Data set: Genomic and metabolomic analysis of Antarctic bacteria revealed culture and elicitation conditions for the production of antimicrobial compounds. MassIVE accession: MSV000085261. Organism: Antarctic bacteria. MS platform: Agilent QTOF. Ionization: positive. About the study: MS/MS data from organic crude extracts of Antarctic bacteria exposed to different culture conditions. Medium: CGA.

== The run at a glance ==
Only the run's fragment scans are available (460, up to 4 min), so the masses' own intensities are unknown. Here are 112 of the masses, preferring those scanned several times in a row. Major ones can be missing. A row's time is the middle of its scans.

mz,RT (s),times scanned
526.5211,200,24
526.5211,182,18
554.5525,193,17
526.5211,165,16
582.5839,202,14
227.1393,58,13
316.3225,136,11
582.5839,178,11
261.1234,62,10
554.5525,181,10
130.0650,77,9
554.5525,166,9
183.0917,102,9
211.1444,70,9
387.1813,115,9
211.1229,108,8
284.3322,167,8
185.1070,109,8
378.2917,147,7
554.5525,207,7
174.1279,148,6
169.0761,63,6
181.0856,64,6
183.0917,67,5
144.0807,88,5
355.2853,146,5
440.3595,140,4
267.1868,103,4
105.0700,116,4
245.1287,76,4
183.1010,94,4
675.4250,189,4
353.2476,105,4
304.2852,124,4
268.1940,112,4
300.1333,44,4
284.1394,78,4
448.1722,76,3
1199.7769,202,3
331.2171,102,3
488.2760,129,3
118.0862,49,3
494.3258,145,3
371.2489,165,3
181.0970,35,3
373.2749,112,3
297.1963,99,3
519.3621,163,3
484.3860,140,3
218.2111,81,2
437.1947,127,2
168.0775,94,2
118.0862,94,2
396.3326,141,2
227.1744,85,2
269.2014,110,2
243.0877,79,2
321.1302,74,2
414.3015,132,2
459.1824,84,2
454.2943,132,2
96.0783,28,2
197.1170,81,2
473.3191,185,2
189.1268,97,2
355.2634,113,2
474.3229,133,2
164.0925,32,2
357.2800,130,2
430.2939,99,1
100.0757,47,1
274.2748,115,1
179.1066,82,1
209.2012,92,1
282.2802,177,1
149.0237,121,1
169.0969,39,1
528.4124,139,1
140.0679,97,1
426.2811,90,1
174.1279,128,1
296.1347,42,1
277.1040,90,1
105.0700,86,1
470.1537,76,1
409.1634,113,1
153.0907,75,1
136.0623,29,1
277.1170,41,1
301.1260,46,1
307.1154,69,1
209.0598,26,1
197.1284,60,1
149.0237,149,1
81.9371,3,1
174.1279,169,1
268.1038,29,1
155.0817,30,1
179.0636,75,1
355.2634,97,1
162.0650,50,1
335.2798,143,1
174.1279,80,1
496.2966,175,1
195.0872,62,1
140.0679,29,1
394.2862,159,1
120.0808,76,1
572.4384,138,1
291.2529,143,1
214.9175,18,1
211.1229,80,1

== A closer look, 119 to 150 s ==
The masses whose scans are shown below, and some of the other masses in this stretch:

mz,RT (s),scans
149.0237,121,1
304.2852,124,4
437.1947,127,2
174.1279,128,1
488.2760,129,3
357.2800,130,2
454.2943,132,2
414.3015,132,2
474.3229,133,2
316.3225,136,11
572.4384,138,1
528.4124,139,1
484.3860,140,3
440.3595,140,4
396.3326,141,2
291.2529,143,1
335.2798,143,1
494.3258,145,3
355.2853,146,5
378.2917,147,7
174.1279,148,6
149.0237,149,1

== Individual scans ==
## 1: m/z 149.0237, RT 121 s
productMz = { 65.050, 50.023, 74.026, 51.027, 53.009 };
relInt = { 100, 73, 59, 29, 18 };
Best ion formula, uncertain: C8H5O3+. A better scan would help confirm this. Much of the strong signal is not assigned to this ion.

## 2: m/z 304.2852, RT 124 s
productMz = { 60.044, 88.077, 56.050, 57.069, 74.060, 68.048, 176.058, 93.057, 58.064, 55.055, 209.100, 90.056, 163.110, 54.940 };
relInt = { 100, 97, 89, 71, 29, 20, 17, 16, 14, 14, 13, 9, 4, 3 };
Ion C17H38NO3+, likely [M+H]+ of C17H37NO3; structure open.
Ranked candidates for C17H37NO3 [M+H]+:
N,N-bis(2-hydroxyethyl)tridecan-1-amine oxide, CCCCCCCCCCCCC[N+]([O-])(CCO)CCO (12%)
CCCCCCCCCCCC[N+]([O-])(CCO)CCCO (in silico) (3%)
other (85%)
Fragment ions:
90.056 C3H8NO2+
88.077 C4H10NO+
74.060 C3H8NO+
68.048 C4H6N+
60.044 C2H6NO+
58.064 C3H8N+
57.069 C4H9+
56.050 C3H6N+
55.055 C4H7+

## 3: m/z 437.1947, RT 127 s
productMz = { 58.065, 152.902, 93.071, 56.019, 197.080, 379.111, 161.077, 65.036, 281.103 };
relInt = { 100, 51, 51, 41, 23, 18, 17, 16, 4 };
Best ion formula, uncertain: C24H30NaO6+. A better scan would help confirm this. Much of the strong signal is not assigned to this ion.

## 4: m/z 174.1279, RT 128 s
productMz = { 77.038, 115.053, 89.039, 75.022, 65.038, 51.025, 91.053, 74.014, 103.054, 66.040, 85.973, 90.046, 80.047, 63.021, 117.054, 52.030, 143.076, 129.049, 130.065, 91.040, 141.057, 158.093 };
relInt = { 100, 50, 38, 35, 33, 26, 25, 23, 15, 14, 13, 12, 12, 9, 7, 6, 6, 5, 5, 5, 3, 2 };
Composition C12H16N+; not identified further.
Fragment ions:
130.065 C9H8N+ loss of C3H8
115.053 C9H7+ loss of C3H9N
103.054 C8H7+ loss of C4H9N
91.053 C7H7+ loss of C5H9N
89.039 C7H5+ loss of C5H11N
77.038 C6H5+ loss of C6H11N
65.038 C5H5+ loss of C7H11N
63.021 C5H3+ loss of C7H13N

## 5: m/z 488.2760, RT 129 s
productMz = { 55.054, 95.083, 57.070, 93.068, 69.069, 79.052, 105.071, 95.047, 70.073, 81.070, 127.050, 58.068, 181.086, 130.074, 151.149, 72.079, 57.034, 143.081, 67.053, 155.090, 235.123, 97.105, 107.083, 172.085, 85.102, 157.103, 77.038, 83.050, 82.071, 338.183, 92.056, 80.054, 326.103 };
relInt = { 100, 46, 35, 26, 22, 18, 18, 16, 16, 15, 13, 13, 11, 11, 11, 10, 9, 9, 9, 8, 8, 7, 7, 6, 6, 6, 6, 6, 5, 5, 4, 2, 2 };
Tentatively the lipid LPE 17:1 (C22H44NO7P, [M+Na]+). Another ion of the same compound would help confirm this.
Fragment ions:
338.183 C16H30NNaO3P+ loss of C6H14O4
181.086 C10H13O3+
105.071 C8H9+
95.047 C4H8NaO+
85.102 C6H13+
83.050 C5H7O+
81.070 C6H9+
77.038 C6H5+
72.079 C4H10N+
69.069 C5H9+
57.070 C4H9+
57.034 C3H5O+
55.054 C4H7+

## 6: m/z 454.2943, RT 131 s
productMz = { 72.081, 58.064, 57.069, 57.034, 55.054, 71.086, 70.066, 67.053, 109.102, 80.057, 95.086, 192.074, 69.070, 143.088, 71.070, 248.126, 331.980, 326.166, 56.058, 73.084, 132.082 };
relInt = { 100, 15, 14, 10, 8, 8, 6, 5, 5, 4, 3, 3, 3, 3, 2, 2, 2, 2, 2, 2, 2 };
Likely the lipid LPE 16:0 (C21H44NO7P, [M+H]+). A better scan would help confirm this.
Fragment ions:
109.102 C8H13+
72.081 C4H10N+
71.086 C5H11+
70.066 C4H8N+
67.053 C5H7+
58.064 C3H8N+
57.069 C4H9+
57.034 C3H5O+
55.054 C4H7+

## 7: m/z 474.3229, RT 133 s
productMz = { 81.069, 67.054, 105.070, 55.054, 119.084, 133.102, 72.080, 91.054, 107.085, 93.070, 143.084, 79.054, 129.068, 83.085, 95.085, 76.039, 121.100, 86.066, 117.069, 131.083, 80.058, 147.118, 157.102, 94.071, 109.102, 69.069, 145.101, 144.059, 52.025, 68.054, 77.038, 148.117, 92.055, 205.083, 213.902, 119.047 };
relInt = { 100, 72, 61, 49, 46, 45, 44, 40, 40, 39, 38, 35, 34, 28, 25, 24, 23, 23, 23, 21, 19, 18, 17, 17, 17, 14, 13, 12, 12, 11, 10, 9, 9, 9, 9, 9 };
By mass alone: 145.101 C11H13+, 109.102 C8H13+, 105.070 C8H9+, 95.085 C7H11+, 93.070 C7H9+, 91.054 C7H7+, 83.085 C6H11+, 76.039 C2H6NO2+, 72.080 C4H10N+, 69.069 C5H9+, 55.054 C4H7+. Commonly read as 91.054 (benzyl or tropylium), though other structures fit. Ranked ion formulas (unconfirmed): C28H44NO5+, score 0.10.

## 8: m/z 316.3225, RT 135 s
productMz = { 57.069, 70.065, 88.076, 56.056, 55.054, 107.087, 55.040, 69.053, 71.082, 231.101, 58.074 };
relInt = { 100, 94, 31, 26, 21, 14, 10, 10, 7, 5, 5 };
Composition C19H42NO2+; not identified further. Likely class: Fatty Acyls.
Fragment ions:
107.087 C8H11+
57.069 C4H9+
55.054 C4H7+

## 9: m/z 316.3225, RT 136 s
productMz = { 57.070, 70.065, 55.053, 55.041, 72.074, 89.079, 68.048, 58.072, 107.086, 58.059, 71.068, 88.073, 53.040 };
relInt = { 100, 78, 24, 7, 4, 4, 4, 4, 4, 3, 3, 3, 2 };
Tentatively 2-[2-hydroxyethyl(pentadecyl)amino]ethanol, CCCCCCCCCCCCCCCN(CCO)CCO or a related isomer (C19H41NO2, [M+H]+). Likely class: Organonitrogen compounds.
Fragment ions:
70.065 C4H8N+
57.070 C4H9+
55.053 C4H7+

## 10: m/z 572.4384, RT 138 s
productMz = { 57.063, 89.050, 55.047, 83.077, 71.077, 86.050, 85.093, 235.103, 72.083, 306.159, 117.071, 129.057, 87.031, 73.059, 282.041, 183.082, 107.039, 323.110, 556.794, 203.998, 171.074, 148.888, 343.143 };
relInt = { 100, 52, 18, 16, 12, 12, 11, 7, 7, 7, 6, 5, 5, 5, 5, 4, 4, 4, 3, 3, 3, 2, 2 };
Best ion formula, uncertain: C28H62NO10+. A better scan would help confirm this. Much of the strong signal is not assigned to this ion.

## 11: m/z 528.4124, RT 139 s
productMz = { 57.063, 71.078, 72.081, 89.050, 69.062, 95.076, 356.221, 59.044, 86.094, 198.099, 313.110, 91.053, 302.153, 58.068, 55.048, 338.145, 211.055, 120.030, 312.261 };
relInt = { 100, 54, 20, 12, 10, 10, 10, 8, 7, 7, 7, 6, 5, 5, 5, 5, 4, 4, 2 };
Best ion formula, uncertain: C26H58NO9+. A better scan would help confirm this. Much of the strong signal is not assigned to this ion.

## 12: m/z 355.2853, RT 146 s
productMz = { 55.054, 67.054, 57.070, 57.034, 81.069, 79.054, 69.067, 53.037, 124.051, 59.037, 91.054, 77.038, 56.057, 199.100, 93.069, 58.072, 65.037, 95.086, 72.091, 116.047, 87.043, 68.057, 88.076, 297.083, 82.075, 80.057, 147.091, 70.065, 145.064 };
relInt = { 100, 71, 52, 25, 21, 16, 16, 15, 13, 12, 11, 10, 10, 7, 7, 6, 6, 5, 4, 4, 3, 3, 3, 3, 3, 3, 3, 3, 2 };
Composition C21H39O4+; not identified further.
Fragment ions:
95.086 C7H11+
93.069 C7H9+
91.054 C7H7+
81.069 C6H9+
79.054 C6H7+
77.038 C6H5+
67.054 C5H7+
65.037 C5H5+
57.070 C4H9+
57.034 C3H5O+
55.054 C4H7+
53.037 C4H5+

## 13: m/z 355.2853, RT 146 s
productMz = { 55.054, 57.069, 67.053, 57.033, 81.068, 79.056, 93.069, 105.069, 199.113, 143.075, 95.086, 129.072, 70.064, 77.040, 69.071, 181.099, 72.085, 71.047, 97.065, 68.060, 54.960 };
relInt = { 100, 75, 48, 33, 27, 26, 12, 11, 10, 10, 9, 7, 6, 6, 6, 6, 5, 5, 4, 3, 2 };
Composition C21H39O4+; not identified further.
Fragment ions:
105.069 C8H9+
97.065 C6H9O+
95.086 C7H11+
93.069 C7H9+
69.071 C5H9+
67.053 C5H7+
57.069 C4H9+
57.033 C3H5O+
55.054 C4H7+

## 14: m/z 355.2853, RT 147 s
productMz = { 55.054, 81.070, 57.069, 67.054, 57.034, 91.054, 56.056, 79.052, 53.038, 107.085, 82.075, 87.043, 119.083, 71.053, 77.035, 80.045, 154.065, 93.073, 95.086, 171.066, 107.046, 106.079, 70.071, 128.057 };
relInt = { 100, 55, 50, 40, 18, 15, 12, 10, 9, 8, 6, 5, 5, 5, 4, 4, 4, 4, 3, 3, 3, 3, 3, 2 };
Composition C21H39O4+; not identified further.
Fragment ions:
107.085 C8H11+
91.054 C7H7+
87.043 C4H7O2+
81.070 C6H9+
67.054 C5H7+
57.069 C4H9+
57.034 C3H5O+
55.054 C4H7+
53.038 C4H5+

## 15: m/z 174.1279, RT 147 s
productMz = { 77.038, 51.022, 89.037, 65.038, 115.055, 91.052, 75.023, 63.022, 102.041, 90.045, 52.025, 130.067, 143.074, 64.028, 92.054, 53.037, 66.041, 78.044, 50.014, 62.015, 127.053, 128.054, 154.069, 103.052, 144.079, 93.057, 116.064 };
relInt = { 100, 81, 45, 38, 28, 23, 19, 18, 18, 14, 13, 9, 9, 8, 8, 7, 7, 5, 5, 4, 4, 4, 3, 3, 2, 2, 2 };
Composition C12H16N+; not identified further.
Fragment ions:
115.055 C9H7+ loss of C3H9N
91.052 C7H7+ loss of C5H9N
89.037 C7H5+ loss of C5H11N
77.038 C6H5+ loss of C6H11N
65.038 C5H5+ loss of C7H11N
63.022 C5H3+ loss of C7H13N
53.037 C4H5+ loss of C8H11N
51.022 C4H3+ loss of C8H13N

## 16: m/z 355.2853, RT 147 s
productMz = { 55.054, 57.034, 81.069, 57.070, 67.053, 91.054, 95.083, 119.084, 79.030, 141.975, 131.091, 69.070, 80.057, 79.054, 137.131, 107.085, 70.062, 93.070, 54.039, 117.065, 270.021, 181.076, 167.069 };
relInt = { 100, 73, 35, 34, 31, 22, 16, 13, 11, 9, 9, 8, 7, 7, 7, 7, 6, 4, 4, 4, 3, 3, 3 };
Composition C21H39O4+; not identified further.
Fragment ions:
137.131 C10H17+
119.084 C9H11+
107.085 C8H11+
93.070 C7H9+
91.054 C7H7+
81.069 C6H9+
79.054 C6H7+
69.070 C5H9+
67.053 C5H7+
57.070 C4H9+
57.034 C3H5O+
55.054 C4H7+

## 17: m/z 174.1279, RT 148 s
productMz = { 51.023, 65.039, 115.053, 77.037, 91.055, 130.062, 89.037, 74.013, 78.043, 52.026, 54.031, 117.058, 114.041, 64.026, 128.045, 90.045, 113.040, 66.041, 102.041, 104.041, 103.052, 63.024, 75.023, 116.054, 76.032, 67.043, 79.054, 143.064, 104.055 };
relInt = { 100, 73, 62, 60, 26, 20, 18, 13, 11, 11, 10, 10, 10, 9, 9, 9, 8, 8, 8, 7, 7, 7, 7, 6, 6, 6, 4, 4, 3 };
Composition C12H16N+; not identified further.
Fragment ions:
115.053 C9H7+ loss of C3H9N
91.055 C7H7+ loss of C5H9N
89.037 C7H5+ loss of C5H11N
77.037 C6H5+ loss of C6H11N
65.039 C5H5+ loss of C7H11N
63.024 C5H3+ loss of C7H13N
51.023 C4H3+ loss of C8H13N

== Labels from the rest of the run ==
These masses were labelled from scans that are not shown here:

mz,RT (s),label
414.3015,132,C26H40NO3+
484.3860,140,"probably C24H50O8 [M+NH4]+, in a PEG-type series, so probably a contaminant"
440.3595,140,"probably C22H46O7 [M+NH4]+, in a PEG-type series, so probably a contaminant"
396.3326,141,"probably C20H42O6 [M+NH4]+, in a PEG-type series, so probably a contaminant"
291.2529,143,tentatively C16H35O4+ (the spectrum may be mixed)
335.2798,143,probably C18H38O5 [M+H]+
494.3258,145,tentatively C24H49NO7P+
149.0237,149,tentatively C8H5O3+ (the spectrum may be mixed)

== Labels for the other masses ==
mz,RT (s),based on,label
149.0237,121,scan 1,tentatively C8H5O3+ (the spectrum may be mixed)
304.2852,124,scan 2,probably C17H37NO3 [M+H]+
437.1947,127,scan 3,tentatively C24H30NaO6+ (the spectrum may be mixed)
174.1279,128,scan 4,C12H16N+
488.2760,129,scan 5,"tentatively LPE 17:1, C22H44NO7P [M+Na]+"
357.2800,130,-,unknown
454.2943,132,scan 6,"likely LPE 16:0, C21H44NO7P [M+H]+"
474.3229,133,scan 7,unknown
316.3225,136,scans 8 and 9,"tentatively 2-[2-hydroxyethyl(pentadecyl)amino]ethanol or an isomer, C19H41NO2 [M+H]+, usually a lab contaminant"
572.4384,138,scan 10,"tentatively C28H62NO10+ (the spectrum may be mixed), in a PEG-type series, so probably a contaminant"
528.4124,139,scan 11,"tentatively C26H58NO9+ (the spectrum may be mixed), in a PEG-type series, so probably a contaminant"
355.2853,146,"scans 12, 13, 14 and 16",C21H39O4+
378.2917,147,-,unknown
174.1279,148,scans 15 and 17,C12H16N+